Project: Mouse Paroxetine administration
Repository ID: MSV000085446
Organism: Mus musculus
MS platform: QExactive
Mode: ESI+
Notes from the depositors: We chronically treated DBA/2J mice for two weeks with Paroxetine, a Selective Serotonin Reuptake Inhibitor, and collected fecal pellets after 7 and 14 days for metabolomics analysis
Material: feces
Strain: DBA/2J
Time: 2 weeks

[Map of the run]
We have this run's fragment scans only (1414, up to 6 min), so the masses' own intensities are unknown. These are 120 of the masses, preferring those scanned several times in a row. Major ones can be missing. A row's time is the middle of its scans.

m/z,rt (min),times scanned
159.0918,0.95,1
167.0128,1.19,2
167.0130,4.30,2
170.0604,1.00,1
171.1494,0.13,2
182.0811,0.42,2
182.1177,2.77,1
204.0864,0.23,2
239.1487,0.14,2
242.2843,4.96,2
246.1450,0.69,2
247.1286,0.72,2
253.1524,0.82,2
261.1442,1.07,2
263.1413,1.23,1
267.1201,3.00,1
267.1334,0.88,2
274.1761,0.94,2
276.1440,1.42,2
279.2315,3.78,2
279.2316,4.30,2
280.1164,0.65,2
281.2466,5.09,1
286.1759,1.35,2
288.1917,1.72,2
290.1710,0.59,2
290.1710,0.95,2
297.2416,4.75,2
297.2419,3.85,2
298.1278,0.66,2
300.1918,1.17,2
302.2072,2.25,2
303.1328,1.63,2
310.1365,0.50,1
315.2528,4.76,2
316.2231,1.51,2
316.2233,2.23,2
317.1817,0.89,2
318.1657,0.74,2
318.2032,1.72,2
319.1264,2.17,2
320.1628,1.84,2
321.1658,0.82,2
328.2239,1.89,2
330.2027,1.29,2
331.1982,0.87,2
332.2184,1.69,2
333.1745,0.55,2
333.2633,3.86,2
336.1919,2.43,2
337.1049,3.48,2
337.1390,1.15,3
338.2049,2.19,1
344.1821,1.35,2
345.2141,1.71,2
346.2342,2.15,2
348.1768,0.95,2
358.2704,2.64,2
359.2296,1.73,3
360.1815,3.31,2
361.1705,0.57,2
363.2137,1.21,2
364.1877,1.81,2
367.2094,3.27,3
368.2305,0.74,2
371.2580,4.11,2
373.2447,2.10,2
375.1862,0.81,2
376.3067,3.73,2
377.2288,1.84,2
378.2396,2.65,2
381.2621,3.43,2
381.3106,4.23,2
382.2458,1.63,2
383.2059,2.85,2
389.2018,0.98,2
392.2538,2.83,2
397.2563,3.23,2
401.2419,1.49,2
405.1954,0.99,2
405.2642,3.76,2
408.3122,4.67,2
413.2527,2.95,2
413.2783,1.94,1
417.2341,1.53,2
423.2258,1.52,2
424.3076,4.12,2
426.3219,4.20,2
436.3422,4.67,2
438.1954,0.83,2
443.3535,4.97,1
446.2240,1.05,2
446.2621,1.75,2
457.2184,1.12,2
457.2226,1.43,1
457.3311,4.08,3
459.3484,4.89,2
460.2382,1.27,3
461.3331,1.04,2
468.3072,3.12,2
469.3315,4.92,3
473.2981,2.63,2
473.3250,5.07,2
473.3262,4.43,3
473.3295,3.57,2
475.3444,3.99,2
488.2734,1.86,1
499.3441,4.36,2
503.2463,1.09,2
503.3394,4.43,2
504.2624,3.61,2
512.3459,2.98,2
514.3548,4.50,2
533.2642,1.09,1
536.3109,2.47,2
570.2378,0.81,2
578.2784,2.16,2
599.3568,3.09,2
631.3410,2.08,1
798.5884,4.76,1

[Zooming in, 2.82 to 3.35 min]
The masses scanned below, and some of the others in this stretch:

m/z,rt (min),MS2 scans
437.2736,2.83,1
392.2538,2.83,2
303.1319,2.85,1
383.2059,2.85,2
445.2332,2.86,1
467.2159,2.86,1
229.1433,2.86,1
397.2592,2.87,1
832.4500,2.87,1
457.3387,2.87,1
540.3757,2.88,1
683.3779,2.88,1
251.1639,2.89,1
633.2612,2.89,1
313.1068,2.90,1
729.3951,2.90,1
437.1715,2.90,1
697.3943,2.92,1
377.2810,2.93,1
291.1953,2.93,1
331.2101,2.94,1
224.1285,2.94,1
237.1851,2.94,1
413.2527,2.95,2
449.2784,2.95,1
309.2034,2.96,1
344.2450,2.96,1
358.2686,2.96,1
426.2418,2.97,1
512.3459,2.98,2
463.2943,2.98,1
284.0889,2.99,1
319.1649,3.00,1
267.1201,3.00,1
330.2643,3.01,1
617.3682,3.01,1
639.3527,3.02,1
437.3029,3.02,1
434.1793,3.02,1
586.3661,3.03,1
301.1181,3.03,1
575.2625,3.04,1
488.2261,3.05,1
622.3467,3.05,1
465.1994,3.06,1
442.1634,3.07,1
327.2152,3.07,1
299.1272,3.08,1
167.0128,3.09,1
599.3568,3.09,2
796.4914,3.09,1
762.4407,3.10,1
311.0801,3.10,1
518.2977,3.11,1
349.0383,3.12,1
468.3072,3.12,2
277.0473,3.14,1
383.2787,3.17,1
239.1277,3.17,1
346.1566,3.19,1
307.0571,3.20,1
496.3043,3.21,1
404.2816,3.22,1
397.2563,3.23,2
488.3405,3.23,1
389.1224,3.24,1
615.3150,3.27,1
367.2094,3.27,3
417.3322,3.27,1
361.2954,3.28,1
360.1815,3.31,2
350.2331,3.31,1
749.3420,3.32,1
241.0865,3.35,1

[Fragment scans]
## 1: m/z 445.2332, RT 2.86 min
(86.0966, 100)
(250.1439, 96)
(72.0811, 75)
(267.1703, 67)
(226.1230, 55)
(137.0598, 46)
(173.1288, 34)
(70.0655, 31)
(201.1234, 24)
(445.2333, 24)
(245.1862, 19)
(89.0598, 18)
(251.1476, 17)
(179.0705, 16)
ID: Tentatively JBIR-94, COc1cc(CCC(=O)NCCCCNC(=O)CCc2ccc(O)c(OC)c2)ccc1O (C24H32N2O6, [M+H]+).
Possible structures for C24H32N2O6 [M+H]+ (probability): JBIR-94, COc1cc(CCC(=O)NCCCCNC(=O)CCc2ccc(O)c(OC)c2)ccc1O (60%) | COc1ccc(CCC(=O)NCCCCNC(=O)CCc2ccc(OC)c(O)c2)cc1O (in silico) (3%) | not listed (37%)

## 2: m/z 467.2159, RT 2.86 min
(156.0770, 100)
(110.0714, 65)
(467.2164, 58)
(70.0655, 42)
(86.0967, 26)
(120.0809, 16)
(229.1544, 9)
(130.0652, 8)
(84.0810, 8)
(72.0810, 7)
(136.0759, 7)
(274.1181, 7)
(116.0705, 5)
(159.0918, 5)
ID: Appears at about the same time as scan 1, and the two masses fit one molecule, C24H32N2O6, as [M+H]+ there and [M+Na]+ here. That would make the ion C24H32N2NaO6+.

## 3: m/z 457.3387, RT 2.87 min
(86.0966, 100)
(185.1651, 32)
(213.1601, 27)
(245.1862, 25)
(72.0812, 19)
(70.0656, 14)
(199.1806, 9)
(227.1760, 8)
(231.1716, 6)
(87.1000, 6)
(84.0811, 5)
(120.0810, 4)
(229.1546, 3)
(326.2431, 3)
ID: Likely formula C23H44N4O5 ([M+H]+, ion C23H45N4O5+).

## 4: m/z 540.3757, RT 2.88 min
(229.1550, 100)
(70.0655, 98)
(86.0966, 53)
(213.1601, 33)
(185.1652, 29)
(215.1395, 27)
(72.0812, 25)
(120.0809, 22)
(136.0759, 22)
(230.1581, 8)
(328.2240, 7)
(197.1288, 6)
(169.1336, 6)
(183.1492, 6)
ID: Likely formula C27H49N5O6 ([M+H]+, ion C27H50N5O6+).

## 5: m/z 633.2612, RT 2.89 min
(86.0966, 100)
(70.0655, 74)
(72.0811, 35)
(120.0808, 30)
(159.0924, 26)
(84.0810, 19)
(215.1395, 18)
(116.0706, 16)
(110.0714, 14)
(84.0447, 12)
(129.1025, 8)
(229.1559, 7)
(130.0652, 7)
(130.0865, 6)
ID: Low-mass fragments fit 116.0706 C5H10NO2+, 86.0966 C5H12N+, 84.0810 C5H10N+, 72.0811 C4H10N+, 70.0655 C4H8N+.

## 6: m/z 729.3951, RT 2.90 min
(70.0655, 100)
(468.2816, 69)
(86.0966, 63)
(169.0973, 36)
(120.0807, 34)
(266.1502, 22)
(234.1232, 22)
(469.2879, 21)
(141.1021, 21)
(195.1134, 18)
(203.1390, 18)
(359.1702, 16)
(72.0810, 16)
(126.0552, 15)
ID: Likely formula C35H52N8O9 ([M+H]+, ion C35H53N8O9+).
Possible structures for C35H52N8O9 [M+H]+ (probability): CC(C)CC(NC(=O)C(C)NC(=O)C1CCCN1C(=O)C1CCCN1C(=O)C(Cc1ccccc1)NC(=O)C(N)CC(N)=O)C(=O)NC(C)C(=O)O (in silico) (19%) | not listed (81%)

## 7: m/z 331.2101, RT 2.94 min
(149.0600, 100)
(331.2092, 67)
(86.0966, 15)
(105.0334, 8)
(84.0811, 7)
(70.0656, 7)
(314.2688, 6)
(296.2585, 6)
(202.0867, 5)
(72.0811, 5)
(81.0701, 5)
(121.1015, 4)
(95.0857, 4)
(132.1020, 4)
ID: Tentative composition C13H27N6O4+. This spectrum alone may not be enough to confirm it.

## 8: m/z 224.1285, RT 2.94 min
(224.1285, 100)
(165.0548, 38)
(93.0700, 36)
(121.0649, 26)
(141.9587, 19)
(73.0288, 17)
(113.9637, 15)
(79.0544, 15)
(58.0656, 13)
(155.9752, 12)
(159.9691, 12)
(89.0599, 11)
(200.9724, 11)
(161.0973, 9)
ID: Composition C12H18NO3+; not identified further.

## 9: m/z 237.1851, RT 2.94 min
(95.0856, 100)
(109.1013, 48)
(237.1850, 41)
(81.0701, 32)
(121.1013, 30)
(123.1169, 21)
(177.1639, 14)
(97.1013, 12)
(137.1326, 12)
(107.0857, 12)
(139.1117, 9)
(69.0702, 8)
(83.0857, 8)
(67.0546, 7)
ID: Likely formula C15H24O2 ([M+H]+, ion C15H25O2+).

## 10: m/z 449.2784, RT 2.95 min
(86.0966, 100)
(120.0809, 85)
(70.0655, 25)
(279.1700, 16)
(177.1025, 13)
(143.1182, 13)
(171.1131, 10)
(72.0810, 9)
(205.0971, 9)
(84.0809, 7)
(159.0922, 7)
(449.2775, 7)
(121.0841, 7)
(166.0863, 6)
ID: Likely formula C23H36N4O5 ([M+H]+, ion C23H37N4O5+). Class: Polypeptides.

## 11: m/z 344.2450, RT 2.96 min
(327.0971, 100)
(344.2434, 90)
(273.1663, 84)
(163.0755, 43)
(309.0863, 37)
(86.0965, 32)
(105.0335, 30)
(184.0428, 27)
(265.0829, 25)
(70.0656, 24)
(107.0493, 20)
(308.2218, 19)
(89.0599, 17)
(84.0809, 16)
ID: Tentative composition C18H34NO5+. This scan alone may not settle the call.

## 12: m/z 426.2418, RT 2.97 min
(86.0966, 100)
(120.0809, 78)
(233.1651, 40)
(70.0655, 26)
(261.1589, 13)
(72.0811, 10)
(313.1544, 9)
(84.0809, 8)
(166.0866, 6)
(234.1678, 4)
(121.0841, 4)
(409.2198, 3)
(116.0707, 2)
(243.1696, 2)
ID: Likely formula C24H31N3O4 ([M+H]+, ion C24H32N3O4+).
Possible structures for C24H31N3O4 [M+H]+ (probability): Ile-Phe-Phe, CCC(C)C(N)C(=O)NC(Cc1ccccc1)C(=O)NC(Cc1ccccc1)C(=O)O (44%) | Leu-Phe-Phe, CC(C)CC(N)C(=O)NC(Cc1ccccc1)C(=O)NC(Cc1ccccc1)C(=O)O (9%) | not listed (47%)

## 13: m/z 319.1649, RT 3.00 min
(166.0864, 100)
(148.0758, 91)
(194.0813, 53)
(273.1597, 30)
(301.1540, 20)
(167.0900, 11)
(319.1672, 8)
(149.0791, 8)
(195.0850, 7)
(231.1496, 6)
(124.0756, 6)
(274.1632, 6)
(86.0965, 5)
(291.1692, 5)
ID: Likely formula C17H22N2O4 ([M+H]+, ion C17H23N2O4+).

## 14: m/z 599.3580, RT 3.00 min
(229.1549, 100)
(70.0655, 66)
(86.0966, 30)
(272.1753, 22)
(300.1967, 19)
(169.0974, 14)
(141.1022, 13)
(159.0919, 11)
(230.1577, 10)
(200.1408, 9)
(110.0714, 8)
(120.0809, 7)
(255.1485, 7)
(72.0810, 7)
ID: Likely formula C31H46N6O6 ([M+H]+, ion C31H47N6O6+). Class: Polypeptides.

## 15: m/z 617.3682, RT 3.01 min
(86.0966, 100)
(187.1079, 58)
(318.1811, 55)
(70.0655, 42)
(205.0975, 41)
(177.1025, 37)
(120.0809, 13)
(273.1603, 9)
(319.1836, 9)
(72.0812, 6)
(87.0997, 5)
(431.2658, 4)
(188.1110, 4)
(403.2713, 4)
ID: Likely formula C31H48N6O7 ([M+H]+, ion C31H49N6O7+).

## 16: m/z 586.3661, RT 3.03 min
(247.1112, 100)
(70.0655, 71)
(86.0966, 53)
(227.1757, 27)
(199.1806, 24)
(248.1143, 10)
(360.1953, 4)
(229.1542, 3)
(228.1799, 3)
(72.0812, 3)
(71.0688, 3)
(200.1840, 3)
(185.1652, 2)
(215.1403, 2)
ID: Likely formula C28H51N5O6S ([M+H]+, ion C28H52N5O6S+).

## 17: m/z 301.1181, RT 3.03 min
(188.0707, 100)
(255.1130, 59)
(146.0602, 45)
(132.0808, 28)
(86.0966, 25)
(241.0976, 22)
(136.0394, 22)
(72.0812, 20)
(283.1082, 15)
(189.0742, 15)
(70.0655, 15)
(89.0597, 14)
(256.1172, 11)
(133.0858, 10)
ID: Likely formula C16H16N2O4 ([M+H]+, ion C16H17N2O4+).
Possible structures for C16H16N2O4 [M+H]+ (probability): CC(=O)C=CC(=O)NC(Cc1c[nH]c2ccccc12)C(=O)O (in silico) (12%) | not listed (88%)

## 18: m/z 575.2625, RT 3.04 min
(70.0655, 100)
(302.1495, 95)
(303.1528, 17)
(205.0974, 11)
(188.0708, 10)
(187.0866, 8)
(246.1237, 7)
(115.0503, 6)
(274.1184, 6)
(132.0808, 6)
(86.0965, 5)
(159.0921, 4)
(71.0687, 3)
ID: Composition C30H35N6O6+; not identified further.

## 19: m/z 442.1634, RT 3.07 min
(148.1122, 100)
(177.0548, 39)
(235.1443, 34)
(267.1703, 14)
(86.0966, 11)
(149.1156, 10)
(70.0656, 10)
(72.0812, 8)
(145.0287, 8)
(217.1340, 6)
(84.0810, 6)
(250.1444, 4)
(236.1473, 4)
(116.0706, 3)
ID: Low-mass fragments fit 148.1122 C10H14N+, 86.0966 C5H12N+, 84.0810 C5H10N+, 72.0812 C4H10N+, 70.0656 C4H8N+. Candidate ion formulas, none certain: C19H28N3O7S+, score 0.15.

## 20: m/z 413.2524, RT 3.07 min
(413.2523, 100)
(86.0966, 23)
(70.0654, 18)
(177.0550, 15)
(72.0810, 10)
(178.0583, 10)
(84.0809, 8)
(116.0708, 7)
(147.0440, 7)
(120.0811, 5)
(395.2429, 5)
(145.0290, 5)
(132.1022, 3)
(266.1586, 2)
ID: Losses from the precursor: H2O to 395.2429. Low-mass fragments fit 116.0708 C5H10NO2+, 86.0966 C5H12N+, 84.0809 C5H10N+, 72.0810 C4H10N+, 70.0654 C4H8N+.

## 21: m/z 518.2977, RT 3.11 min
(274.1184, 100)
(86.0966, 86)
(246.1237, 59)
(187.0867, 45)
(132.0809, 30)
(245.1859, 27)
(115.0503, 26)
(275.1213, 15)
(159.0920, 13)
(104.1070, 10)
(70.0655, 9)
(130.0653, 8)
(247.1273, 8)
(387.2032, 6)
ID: Likely formula C26H39N5O6 ([M+H]+, ion C26H40N5O6+).

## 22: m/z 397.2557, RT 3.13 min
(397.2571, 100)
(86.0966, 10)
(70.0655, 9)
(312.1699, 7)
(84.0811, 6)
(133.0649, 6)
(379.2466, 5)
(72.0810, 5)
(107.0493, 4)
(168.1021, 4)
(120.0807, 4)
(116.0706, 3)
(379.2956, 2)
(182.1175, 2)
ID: Losses from the precursor: H2O to 379.2466. Low-mass fragments fit 116.0706 C5H10NO2+, 86.0966 C5H12N+, 84.0811 C5H10N+, 72.0810 C4H10N+, 70.0655 C4H8N+.

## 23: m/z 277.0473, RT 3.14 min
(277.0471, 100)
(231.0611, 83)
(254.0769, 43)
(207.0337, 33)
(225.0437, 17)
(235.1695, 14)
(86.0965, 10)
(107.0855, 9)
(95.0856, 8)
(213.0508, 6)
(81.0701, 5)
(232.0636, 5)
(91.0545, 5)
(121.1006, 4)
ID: Low-mass fragments fit 107.0855 C8H11+, 95.0856 C7H11+, 91.0545 C7H7+, 86.0965 C5H12N+, 81.0701 C6H9+.

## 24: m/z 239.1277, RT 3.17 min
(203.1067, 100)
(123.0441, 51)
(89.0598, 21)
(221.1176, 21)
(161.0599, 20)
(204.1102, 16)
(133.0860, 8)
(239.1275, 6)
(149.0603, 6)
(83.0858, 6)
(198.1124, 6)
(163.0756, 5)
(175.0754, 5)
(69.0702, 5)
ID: Likely formula C13H18O4 ([M+H]+, ion C13H19O4+).

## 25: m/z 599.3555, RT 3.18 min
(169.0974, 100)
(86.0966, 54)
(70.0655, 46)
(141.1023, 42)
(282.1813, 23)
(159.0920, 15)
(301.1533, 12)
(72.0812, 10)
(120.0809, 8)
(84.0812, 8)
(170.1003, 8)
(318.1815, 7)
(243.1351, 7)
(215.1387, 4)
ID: [M+H]+ of C31H46N6O6; a weak lead is CCC(C)C(NC(=O)C(C)NC(=O)C1CCCN1C(=O)C(N)Cc1c[nH]c2ccccc12)C(=O)NC(CC(C)C)C(=O)O or something close to it.

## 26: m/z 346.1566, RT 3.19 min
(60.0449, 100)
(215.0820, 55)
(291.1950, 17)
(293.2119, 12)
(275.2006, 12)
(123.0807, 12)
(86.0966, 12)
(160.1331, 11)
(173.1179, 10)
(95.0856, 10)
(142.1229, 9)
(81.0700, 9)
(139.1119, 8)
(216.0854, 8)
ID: Likely formula C21H19N3O2 ([M+H]+, ion C21H20N3O2+).
Possible structures for C21H19N3O2 [M+H]+ (probability): O=C(O)C1Cc2c([nH]c3ccccc23)C(Cc2c[nH]c3ccccc23)N1 (48%) | O=C(O)C1Cc2c([nH]c3ccccc23)C(Cc2cc3ccccc3[nH]2)N1 (7%) | O=C1NC(Cc2c[nH]c3ccccc23)C(=O)N2Cc3ccccc3CC12 (3%) | not listed (42%)

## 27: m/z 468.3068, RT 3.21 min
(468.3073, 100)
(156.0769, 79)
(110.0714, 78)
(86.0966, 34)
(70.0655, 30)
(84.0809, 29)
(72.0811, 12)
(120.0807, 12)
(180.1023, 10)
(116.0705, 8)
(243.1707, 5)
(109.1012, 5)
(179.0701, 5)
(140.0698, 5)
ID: Tentative composition C24H42N3O6+. This scan alone may not settle the call.

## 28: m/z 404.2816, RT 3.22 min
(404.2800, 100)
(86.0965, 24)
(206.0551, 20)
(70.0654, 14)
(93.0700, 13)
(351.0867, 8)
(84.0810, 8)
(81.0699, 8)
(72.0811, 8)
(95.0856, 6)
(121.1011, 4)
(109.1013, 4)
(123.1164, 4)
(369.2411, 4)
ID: Low-mass fragments fit 93.0700 C7H9+, 86.0965 C5H12N+, 84.0810 C5H10N+, 81.0699 C6H9+, 70.0654 C4H8N+.

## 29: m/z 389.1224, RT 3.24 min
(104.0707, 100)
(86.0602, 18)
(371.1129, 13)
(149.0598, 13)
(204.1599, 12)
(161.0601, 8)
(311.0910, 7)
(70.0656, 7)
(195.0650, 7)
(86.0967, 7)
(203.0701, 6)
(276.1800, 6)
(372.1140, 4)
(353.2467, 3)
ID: Losses from the precursor: H2O to 371.1129. Tentative composition C20H21O8+. Some main peaks are unassigned, so the spectrum may be mixed.

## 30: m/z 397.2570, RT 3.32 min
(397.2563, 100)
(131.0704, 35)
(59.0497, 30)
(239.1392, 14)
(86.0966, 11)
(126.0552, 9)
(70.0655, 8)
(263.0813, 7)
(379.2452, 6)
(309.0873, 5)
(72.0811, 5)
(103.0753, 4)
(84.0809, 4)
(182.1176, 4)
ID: Losses from the precursor: H2O to 379.2452. Low-mass fragments fit 86.0966 C5H12N+, 84.0809 C5H10N+, 72.0811 C4H10N+, 70.0655 C4H8N+, 59.0497 C3H7O+.

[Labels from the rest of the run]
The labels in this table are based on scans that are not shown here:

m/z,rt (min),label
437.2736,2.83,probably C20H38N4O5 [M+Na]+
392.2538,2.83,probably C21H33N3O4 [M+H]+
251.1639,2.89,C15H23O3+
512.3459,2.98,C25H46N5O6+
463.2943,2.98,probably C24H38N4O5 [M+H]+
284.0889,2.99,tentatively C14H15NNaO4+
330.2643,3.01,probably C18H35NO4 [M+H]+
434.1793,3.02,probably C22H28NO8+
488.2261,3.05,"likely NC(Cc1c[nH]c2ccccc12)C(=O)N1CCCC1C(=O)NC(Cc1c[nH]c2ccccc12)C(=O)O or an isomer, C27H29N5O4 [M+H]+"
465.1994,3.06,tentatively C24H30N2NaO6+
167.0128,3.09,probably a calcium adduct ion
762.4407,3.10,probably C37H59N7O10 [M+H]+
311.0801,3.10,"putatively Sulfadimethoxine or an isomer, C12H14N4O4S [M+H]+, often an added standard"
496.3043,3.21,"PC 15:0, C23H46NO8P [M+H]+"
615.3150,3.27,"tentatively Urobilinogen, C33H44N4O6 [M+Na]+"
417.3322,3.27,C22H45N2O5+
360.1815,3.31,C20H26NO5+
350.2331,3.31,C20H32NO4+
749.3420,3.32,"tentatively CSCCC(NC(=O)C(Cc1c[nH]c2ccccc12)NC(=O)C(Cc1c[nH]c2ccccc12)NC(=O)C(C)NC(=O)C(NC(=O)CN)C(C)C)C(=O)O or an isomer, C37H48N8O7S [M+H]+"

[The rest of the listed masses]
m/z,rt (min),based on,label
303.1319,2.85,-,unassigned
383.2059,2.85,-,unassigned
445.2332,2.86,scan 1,"tentatively JBIR-94, C24H32N2O6 [M+H]+"
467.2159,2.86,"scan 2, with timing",probably [M+Na]+ of the molecule that gives 445.2332 (tentatively JBIR-94)
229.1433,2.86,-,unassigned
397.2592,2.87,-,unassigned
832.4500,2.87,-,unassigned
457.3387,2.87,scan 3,probably C23H44N4O5 [M+H]+
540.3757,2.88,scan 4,probably C27H49N5O6 [M+H]+
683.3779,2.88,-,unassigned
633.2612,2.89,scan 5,unassigned
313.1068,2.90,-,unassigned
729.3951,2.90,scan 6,probably C35H52N8O9 [M+H]+
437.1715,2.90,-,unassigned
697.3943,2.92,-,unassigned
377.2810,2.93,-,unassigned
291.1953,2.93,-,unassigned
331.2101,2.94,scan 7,tentatively C13H27N6O4+
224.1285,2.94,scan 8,C12H18NO3+
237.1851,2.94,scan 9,probably C15H24O2 [M+H]+
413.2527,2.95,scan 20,unassigned
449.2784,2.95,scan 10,probably C23H36N4O5 [M+H]+
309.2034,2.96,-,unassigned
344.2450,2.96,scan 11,tentatively C18H34NO5+
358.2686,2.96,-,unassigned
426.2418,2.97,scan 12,probably C24H31N3O4 [M+H]+
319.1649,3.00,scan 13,probably C17H22N2O4 [M+H]+
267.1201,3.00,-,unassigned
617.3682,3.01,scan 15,probably C31H48N6O7 [M+H]+
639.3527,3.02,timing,probably [M+Na]+ of the molecule that gives 617.3682 (C31H48N6O7)
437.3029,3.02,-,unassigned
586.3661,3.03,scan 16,probably C28H51N5O6S [M+H]+
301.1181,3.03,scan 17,probably C16H16N2O4 [M+H]+
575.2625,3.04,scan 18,C30H35N6O6+
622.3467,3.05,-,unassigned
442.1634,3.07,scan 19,unassigned
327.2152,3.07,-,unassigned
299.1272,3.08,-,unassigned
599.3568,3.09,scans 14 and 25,"tentatively CCC(C)C(NC(=O)C(C)NC(=O)C1CCCN1C(=O)C(N)Cc1c[nH]c2ccccc12)C(=O)NC(CC(C)C)C(=O)O or an isomer, C31H46N6O6 [M+H]+"
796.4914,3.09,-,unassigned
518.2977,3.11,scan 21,probably C26H39N5O6 [M+H]+
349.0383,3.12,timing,"probably [M+K]+ of the molecule that gives 311.0801 (putatively Sulfadimethoxine or an isomer), often an added standard"
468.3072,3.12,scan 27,tentatively C24H42N3O6+
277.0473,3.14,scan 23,unassigned
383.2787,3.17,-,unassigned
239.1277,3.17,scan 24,probably C13H18O4 [M+H]+
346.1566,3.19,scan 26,probably C21H19N3O2 [M+H]+
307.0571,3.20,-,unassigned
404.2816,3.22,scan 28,unassigned
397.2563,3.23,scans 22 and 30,unassigned
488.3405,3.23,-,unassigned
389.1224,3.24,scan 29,tentatively C20H21O8+ (the spectrum may be mixed)
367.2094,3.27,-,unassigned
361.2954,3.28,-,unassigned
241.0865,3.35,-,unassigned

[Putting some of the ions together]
- At 2.86 min, 2 masses probably come from one molecule, tentatively JBIR-94 (C24H32N2O6): 445.2332 [M+H]+ and 467.2159 [M+Na]+.
- At 3.01 min, 2 masses probably come from one molecule, C31H48N6O7: 617.3682 [M+H]+ and 639.3527 [M+Na]+.
- At 3.10 min, 2 masses probably come from one molecule, putatively Sulfadimethoxine or an isomer (C12H14N4O4S), often an added standard: 311.0801 [M+H]+ and 349.0383 [M+K]+.